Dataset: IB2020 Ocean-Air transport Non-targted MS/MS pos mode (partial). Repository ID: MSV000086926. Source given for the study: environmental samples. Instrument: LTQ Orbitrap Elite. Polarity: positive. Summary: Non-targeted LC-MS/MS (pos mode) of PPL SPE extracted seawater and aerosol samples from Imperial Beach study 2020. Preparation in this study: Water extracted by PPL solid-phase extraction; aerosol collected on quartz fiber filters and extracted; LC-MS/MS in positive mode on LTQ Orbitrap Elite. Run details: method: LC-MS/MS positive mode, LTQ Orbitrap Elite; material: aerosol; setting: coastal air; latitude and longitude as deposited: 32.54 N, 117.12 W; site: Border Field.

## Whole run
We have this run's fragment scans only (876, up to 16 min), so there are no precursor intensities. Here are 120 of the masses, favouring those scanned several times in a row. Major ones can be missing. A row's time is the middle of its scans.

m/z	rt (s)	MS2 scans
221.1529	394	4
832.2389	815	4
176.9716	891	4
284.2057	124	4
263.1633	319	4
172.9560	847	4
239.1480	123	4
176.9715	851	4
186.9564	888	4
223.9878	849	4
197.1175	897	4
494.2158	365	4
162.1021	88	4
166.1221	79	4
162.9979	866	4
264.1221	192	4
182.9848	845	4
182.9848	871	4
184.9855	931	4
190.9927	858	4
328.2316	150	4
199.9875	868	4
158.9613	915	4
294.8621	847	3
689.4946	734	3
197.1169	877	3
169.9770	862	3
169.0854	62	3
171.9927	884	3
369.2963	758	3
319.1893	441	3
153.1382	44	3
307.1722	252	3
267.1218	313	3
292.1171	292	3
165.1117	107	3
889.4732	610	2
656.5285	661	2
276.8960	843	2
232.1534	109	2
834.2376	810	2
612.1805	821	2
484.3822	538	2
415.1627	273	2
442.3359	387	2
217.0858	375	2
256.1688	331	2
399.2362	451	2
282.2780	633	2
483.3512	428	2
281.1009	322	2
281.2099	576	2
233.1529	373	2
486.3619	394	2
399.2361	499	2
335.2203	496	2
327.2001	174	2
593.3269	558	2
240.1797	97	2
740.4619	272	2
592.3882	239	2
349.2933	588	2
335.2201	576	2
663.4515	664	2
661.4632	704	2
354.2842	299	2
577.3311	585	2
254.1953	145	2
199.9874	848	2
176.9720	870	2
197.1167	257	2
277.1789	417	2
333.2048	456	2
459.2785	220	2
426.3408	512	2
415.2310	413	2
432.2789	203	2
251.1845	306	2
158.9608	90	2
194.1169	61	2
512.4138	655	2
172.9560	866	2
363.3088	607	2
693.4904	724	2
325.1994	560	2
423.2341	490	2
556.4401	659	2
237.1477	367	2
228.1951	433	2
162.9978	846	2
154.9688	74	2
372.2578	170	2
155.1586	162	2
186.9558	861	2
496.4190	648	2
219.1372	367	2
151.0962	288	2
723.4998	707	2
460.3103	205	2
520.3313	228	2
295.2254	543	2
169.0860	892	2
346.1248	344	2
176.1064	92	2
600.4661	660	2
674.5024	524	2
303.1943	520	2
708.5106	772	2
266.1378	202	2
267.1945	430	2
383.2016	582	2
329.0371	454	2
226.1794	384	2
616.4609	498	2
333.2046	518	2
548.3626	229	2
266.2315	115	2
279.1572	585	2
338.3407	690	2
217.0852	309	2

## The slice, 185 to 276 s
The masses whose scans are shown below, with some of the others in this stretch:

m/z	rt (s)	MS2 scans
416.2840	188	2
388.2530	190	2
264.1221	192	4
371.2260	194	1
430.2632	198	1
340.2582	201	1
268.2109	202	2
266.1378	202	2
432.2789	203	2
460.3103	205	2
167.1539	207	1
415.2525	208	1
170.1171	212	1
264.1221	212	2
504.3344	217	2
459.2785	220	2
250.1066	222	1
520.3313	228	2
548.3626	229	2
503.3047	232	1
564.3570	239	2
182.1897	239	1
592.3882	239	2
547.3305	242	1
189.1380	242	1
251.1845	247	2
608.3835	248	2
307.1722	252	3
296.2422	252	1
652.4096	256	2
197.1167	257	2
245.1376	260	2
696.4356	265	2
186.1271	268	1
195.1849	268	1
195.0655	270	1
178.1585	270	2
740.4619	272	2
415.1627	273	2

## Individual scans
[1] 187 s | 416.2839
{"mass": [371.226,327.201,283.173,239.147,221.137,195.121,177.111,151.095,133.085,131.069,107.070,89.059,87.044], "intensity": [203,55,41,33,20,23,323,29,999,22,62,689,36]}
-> C18H42NO9+; most likely C18H38O9 as [M+NH4]+. No structure assigned. Likely class: Organooxygen compounds.
Structure candidates for C18H38O9 [M+NH4]+, most likely first:
- 3,6,9,12,15,18,21,24-octaoxahexacosan-1-ol, CCOCCOCCOCCOCCOCCOCCOCCOCCO (41%)
- other (59%)
Assigned peaks:
- 89.059: C4H9O2+
- 107.070: C4H11O3+
- 133.085: C6H13O3+
- 177.111: C8H17O4+
- 283.173: C12H27O7+
- 327.201: C14H31O8+
- 371.226: C16H35O9+

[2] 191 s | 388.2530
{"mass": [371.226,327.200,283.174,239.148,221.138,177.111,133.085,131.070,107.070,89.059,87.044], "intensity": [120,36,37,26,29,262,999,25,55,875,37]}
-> Likely Octaethylene glycol, OCCOCCOCCOCCOCCOCCOCCOCCO (C16H34O9, [M+NH4]+). Likely class: Organooxygen compounds.
Structure candidates for C16H34O9 [M+NH4]+, most likely first:
- Octaethylene glycol, OCCOCCOCCOCCOCCOCCOCCOCCO (89%)
- other (11%)
Assigned peaks:
- 89.059: C4H9O2+
- 107.070: C4H11O3+
- 133.085: C6H13O3+
- 177.111: C8H17O4+
- 371.226: C16H35O9+

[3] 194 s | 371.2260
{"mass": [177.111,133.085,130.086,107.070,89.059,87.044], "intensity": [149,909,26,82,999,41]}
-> Comes out with scan 2, and together they fit one molecule, C16H34O9, as [M+NH4]+ there and [M+H]+ here. [M+H]+ of C16H34O9: Octaethylene glycol, OCCOCCOCCOCCOCCOCCOCCOCCO, or an isomer much like it. Likely class: Organooxygen compounds.
Structure candidates for C16H34O9 [M+H]+, most likely first:
- Octaethylene glycol, OCCOCCOCCOCCOCCOCCOCCOCCO (46%)
- other (54%)
Assigned peaks:
- 87.044: C4H7O2+
- 89.059: C4H9O2+
- 107.070: C4H11O3+
- 133.085: C6H13O3+
- 177.111: C8H17O4+

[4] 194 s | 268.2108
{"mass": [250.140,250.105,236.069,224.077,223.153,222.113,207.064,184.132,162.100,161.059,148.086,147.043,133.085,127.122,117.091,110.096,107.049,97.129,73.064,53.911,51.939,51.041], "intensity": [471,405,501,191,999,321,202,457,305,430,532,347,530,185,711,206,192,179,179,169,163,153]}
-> Best ion formula, uncertain: C12H30NO5+. This scan alone may not settle the call.

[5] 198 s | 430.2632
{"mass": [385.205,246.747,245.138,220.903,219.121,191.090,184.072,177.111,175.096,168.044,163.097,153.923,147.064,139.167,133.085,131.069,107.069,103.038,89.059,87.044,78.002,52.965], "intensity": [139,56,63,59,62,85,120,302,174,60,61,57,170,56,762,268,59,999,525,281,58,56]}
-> Tentatively CCOC(=O)COCCOCCOCCOCCOCCOCCOCCO (C18H36O10, [M+NH4]+). Likely class: Carboxylic acids and derivatives.
Structure candidates for C18H36O10 [M+NH4]+, most likely first:
- CCOC(=O)COCCOCCOCCOCCOCCOCCOCCO (68%)
- COC(=O)CCOCCOCCOCCOCCOCCOCCOCCO (5%)
- other (27%)
Assigned peaks:
- 87.044: C4H7O2+
- 89.059: C4H9O2+
- 103.038: C4H7O3+
- 107.069: C4H11O3+
- 131.069: C6H11O3+
- 133.085: C6H13O3+
- 147.064: C6H11O4+
- 163.097: C7H15O4+
- 168.044: C11H6NO+
- 175.096: C8H15O4+
- 177.111: C8H17O4+
- 191.090: C8H15O5+
- 219.121: C10H19O5+
- 385.205: C16H33O10+

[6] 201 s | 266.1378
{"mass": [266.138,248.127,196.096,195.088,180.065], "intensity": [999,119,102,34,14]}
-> Ion formula C14H20NO4+; adduct and structure open.
Assigned peaks:
- 180.065: C9H10NO3+
- 195.088: C10H13NO3+•
- 196.096: C10H14NO3+
- 248.127: C14H18NO3+
- 266.138: C14H20NO4+ precursor

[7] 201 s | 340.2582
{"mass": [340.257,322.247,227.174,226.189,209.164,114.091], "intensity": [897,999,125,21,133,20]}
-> Likely O=C1CCCCCNC(=O)CCCCCNC(=O)CCCCCN1 (C18H33N3O3, [M+H]+). Likely class: Lactams.
Structure candidates for C18H33N3O3 [M+H]+, most likely first:
- O=C1CCCCCNC(=O)CCCCCNC(=O)CCCCCN1 (75%)
- other (25%)
Assigned peaks:
- 209.164: C12H21N2O+
- 227.174: C12H23N2O2+
- 322.247: C18H32N3O2+
- 340.257: C18H34N3O3+ precursor

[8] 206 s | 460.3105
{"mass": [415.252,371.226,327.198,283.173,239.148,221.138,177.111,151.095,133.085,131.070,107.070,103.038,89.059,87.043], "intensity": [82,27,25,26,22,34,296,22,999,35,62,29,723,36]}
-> Tentatively PEG-10EO, CCOCCOCCOCCOCCOCCOCCOCCOCCOCCO (C20H42O10, [M+NH4]+). Likely class: Organooxygen compounds.
Structure candidates for C20H42O10 [M+NH4]+, most likely first:
- PEG-10EO, CCOCCOCCOCCOCCOCCOCCOCCOCCOCCO (54%)
- other (46%)
Assigned peaks:
- 89.059: C4H9O2+
- 107.070: C4H11O3+
- 133.085: C6H13O3+
- 177.111: C8H17O4+
- 415.252: C18H39O10+

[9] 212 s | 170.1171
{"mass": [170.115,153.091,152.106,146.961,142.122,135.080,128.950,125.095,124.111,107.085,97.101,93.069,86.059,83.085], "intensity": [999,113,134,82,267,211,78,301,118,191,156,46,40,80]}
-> Ion formula C9H16NO2+; adduct and structure open.
Assigned peaks:
- 83.085: C6H11+
- 86.059: C4H8NO+
- 93.069: C7H9+
- 97.101: C7H13+
- 107.085: C8H11+
- 124.111: C8H14N+
- 125.095: C8H13O+
- 135.080: C9H11O+
- 142.122: C8H16NO+
- 152.106: C9H14NO+
- 153.091: C9H13O2+
- 170.115: C9H16NO2+ precursor

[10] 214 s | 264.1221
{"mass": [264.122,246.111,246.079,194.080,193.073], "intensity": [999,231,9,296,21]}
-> C14H18NO4+; most likely C14H17NO4 as [M+H]+. No structure assigned.
Structure candidates for C14H17NO4 [M+H]+, most likely first:
- N-(7-acetyl-2,3-dihydro-1,4-benzodioxin-6-yl)butanamide, CCCC(=O)Nc1cc2c(cc1C(C)=O)OCCO2 (11%)
- other (89%)
Assigned peaks:
- 194.080: C10H12NO3+
- 246.111: C14H16NO3+
- 264.122: C14H18NO4+ precursor

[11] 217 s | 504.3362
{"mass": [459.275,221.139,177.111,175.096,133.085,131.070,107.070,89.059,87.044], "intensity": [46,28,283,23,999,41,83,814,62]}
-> Tentatively CCOCCOCCOCCOCCOCCOCCOCCOCCOCCOCCO (C22H46O11, [M+NH4]+). Likely class: Organooxygen compounds.
Structure candidates for C22H46O11 [M+NH4]+, most likely first:
- CCOCCOCCOCCOCCOCCOCCOCCOCCOCCOCCO (64%)
- OCCOCCOCCOCCOCCCCOCCOCCOCCOCCOCCO (3%)
- other (33%)
Assigned peaks:
- 87.044: C4H7O2+
- 89.059: C4H9O2+
- 107.070: C4H11O3+
- 131.070: C6H11O3+
- 133.085: C6H13O3+
- 177.111: C8H17O4+

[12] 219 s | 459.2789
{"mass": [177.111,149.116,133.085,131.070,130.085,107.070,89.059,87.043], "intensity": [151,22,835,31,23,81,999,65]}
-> Likely decaethylene glycol, OCCOCCOCCOCCOCCOCCOCCOCCOCCOCCO (C20H42O11, [M+H]+). Likely class: Organooxygen compounds.
Structure candidates for C20H42O11 [M+H]+, most likely first:
- decaethylene glycol, OCCOCCOCCOCCOCCOCCOCCOCCOCCOCCO (70%)
- other (30%)
Assigned peaks:
- 87.043: C4H7O2+
- 89.059: C4H9O2+
- 107.070: C4H11O3+
- 133.085: C6H13O3+
- 177.111: C8H17O4+

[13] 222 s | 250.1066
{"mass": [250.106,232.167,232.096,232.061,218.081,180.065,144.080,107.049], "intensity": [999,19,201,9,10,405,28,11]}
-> Ion formula C13H16NO4+; adduct and structure open.
Assigned peaks:
- 144.080: C10H10N+
- 180.065: C9H10NO3+
- 232.096: C13H14NO3+
- 250.106: C13H16NO4+ precursor

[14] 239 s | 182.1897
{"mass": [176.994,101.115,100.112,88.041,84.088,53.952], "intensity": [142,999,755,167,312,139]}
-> Ion formula C12H24N+; adduct and structure open. Some main peaks are unassigned, so the spectrum may be mixed.

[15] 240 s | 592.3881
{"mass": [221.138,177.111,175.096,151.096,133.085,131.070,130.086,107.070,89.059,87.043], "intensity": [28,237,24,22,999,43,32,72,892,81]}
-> C26H58NO13+; most likely C26H54O13 as [M+NH4]+. No structure assigned. Likely class: Organooxygen compounds.
Structure candidates for C26H54O13 [M+NH4]+, most likely first:
- CCOCCOCCOCCOCCOCCOCCOCCOCCOCCOCCOCCOCCO (43%)
- OCCOCCOCCOCCOCCOCCCCOCCOCCOCCOCCOCCOCCO (5%)
- other (52%)
Assigned peaks:
- 87.043: C4H7O2+
- 89.059: C4H9O2+
- 107.070: C4H11O3+
- 131.070: C6H11O3+
- 133.085: C6H13O3+
- 177.111: C8H17O4+

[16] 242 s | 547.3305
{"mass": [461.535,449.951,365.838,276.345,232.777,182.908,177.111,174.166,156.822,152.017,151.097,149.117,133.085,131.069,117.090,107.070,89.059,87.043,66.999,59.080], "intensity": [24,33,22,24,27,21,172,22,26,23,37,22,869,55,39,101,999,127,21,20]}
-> Likely dodecaethylene glycol, OCCOCCOCCOCCOCCOCCOCCOCCOCCOCCOCCOCCO (C24H50O13, [M+H]+). Likely class: Organooxygen compounds.
Structure candidates for C24H50O13 [M+H]+, most likely first:
- dodecaethylene glycol, OCCOCCOCCOCCOCCOCCOCCOCCOCCOCCOCCOCCO (83%)
- other (17%)
Assigned peaks:
- 87.043: C4H7O2+
- 89.059: C4H9O2+
- 107.070: C4H11O3+
- 131.069: C6H11O3+
- 133.085: C6H13O3+
- 177.111: C8H17O4+

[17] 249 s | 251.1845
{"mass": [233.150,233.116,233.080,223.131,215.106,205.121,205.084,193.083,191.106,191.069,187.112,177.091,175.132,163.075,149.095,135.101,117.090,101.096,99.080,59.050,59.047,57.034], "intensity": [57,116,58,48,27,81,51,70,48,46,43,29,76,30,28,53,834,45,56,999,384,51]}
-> C12H27O5+; most likely C12H26O5 as [M+H]+. No structure assigned.
Structure candidates for C12H26O5 [M+H]+, most likely first:
- Tetrapropylene glycol, CC(O)COC(C)COC(C)COC(C)CO (20%)
- CC(O)COCC(C)OC(C)COCC(C)O (5%)
- CC(O)COC(C)COCC(C)OCC(C)O (4%)
- 1-[2-[2-(2-hydroxypropoxy)propoxy]propoxy]propan-2-ol, CC(O)COCC(C)OCC(C)OCC(C)O (4%)
- other (67%)
Assigned peaks:
- 57.034: C3H5O+
- 59.050: C3H7O+
- 99.080: C6H11O+
- 101.096: C6H13O+
- 117.090: C6H13O2+
- 135.101: C6H15O3+
- 175.132: C9H19O3+

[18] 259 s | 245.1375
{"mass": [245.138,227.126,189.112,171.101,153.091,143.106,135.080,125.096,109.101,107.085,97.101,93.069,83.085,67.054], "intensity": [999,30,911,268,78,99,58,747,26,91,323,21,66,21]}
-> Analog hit: Diethyl 2-methyl-3-oxosuccinate | CCOC(=O)C(=O)C(C)C(=O)OCC | [M+H]+ | delta +42.0470 | +C3H6. Likely C12H20O5, observed as [M+H]+. Treat the relationship as a lead only.
Assigned peaks:
- 67.054: C5H7+
- 83.085: C6H11+
- 93.069: C7H9+
- 97.101: C7H13+
- 107.085: C8H11+
- 109.101: C8H13+
- 125.096: C8H13O+
- 135.080: C9H11O+
- 153.091: C9H13O2+
- 171.101: C9H15O3+
- 189.112: C9H17O4+
- 245.138: C12H21O5+ precursor

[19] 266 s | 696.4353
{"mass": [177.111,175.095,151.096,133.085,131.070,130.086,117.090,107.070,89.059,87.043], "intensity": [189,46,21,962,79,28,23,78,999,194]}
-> Likely HO-PEG15-OH, OCCOCCOCCOCCOCCOCCOCCOCCOCCOCCOCCOCCOCCOCCOCCO (C30H62O16, [M+NH4]+). Likely class: Organooxygen compounds.
Structure candidates for C30H62O16 [M+NH4]+, most likely first:
- HO-PEG15-OH, OCCOCCOCCOCCOCCOCCOCCOCCOCCOCCOCCOCCOCCOCCOCCO (89%)
- other (11%)
Assigned peaks:
- 87.043: C4H7O2+
- 89.059: C4H9O2+
- 107.070: C4H11O3+
- 131.070: C6H11O3+
- 133.085: C6H13O3+
- 175.095: C8H15O4+
- 177.111: C8H17O4+

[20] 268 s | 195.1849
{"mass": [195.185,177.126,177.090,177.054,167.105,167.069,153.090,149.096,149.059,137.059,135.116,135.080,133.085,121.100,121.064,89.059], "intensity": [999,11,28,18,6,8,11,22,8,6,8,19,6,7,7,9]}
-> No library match. Formula: undetermined. Low-mass fragments fit 135.116 C10H15+.

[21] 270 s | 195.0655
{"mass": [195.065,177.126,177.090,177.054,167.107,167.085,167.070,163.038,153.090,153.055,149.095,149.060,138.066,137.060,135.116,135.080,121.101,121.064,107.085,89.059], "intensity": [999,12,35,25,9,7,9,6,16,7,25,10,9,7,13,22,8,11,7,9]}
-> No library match. Formula: undetermined. Neutral losses: H2O to 177.054, CO to 167.070, CH2O2 to 149.060, C2H2O3 to 121.064. Low-mass fragments fit 135.080 C9H11O+, 121.064 C8H9O+, 107.085 C8H11+, 89.059 C4H9O2+.

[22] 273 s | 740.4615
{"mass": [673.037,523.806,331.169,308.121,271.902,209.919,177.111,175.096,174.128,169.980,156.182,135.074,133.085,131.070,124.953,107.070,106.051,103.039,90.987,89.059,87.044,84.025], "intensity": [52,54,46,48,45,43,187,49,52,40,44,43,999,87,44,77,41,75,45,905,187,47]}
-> Likely HO-PEG16-OH, OCCOCCOCCOCCOCCOCCOCCOCCOCCOCCOCCOCCOCCOCCOCCOCCO (C32H66O17, [M+NH4]+). Likely class: Organooxygen compounds.
Structure candidates for C32H66O17 [M+NH4]+, most likely first:
- HO-PEG16-OH, OCCOCCOCCOCCOCCOCCOCCOCCOCCOCCOCCOCCOCCOCCOCCOCCO (81%)
- other (19%)
Assigned peaks:
- 87.044: C4H7O2+
- 89.059: C4H9O2+
- 103.039: C4H7O3+
- 107.070: C4H11O3+
- 131.070: C6H11O3+
- 133.085: C6H13O3+
- 174.128: C12H16N+
- 175.096: C8H15O4+
- 177.111: C8H17O4+

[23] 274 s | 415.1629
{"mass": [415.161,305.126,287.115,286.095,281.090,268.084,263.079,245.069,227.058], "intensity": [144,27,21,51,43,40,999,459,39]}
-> Reads as metal adduct ion.

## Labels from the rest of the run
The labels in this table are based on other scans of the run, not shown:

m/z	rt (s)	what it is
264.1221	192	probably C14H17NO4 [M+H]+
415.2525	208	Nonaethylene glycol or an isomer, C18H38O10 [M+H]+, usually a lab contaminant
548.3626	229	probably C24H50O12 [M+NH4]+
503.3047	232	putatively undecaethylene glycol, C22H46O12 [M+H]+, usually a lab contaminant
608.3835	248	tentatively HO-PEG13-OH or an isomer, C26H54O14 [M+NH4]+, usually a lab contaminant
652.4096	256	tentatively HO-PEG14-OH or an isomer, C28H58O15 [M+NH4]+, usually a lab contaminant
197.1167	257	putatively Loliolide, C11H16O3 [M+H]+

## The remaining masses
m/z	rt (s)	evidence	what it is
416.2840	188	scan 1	probably C18H38O9 [M+NH4]+, in a PEG-type series, so probably a contaminant
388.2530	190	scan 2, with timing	probably [M+NH4]+ of the molecule that gives 371.2260 (Octaethylene glycol or an isomer), usually a lab contaminant
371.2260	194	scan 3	Octaethylene glycol or an isomer, C16H34O9 [M+H]+, usually a lab contaminant
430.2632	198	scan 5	tentatively CCOC(=O)COCCOCCOCCOCCOCCOCCOCCO, C18H36O10 [M+NH4]+, usually a lab contaminant
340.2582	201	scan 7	likely O=C1CCCCCNC(=O)CCCCCNC(=O)CCCCCN1, C18H33N3O3 [M+H]+, usually a lab contaminant
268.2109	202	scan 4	tentatively C12H30NO5+
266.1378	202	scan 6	C14H20NO4+
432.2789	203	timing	probably [M+NH4]+ of the molecule that gives 415.2525 (Nonaethylene glycol or an isomer), usually a lab contaminant
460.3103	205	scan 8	tentatively PEG-10EO, C20H42O10 [M+NH4]+, usually a lab contaminant
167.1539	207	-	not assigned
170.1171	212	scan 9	C9H16NO2+
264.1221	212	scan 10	probably C14H17NO4 [M+H]+
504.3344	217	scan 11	tentatively CCOCCOCCOCCOCCOCCOCCOCCOCCOCCOCCO, C22H46O11 [M+NH4]+, usually a lab contaminant
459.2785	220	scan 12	likely decaethylene glycol, C20H42O11 [M+H]+, usually a lab contaminant
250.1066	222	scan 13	C13H16NO4+
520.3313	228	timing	probably [M+NH4]+ of the molecule that gives 503.3047 (putatively undecaethylene glycol), usually a lab contaminant
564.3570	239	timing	probably [M+NH4]+ of the molecule that gives 547.3305 (likely dodecaethylene glycol), usually a lab contaminant
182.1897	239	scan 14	probably C12H24N+ (the spectrum may be mixed)
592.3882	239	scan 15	probably C26H54O13 [M+NH4]+
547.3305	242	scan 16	likely dodecaethylene glycol, C24H50O13 [M+H]+, usually a lab contaminant
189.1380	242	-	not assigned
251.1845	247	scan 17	probably C12H26O5 [M+H]+
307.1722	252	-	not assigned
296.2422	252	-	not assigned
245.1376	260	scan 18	probably C12H20O5 [M+H]+
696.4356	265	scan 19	likely HO-PEG15-OH, C30H62O16 [M+NH4]+, usually a lab contaminant
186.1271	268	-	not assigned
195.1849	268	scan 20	not assigned
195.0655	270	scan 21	not assigned
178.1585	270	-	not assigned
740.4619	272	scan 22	likely HO-PEG16-OH, C32H66O17 [M+NH4]+, usually a lab contaminant
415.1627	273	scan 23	probably a metal adduct ion

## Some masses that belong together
- At 194 s, 2 masses probably come from one molecule, Octaethylene glycol or an isomer (C16H34O9), usually a lab contaminant: 371.2260 [M+H]+ and 388.2530 [M+NH4]+.
- At 208 s, 2 masses probably come from one molecule, Nonaethylene glycol or an isomer (C18H38O10), usually a lab contaminant: 415.2525 [M+H]+ and 432.2789 [M+NH4]+.
- At 232 s, 2 masses probably come from one molecule, putatively undecaethylene glycol (C22H46O12), usually a lab contaminant: 503.3047 [M+H]+ and 520.3313 [M+NH4]+.
- At 242 s, 2 masses probably come from one molecule, likely dodecaethylene glycol (C24H50O13), usually a lab contaminant: 547.3305 [M+H]+ and 564.3570 [M+NH4]+.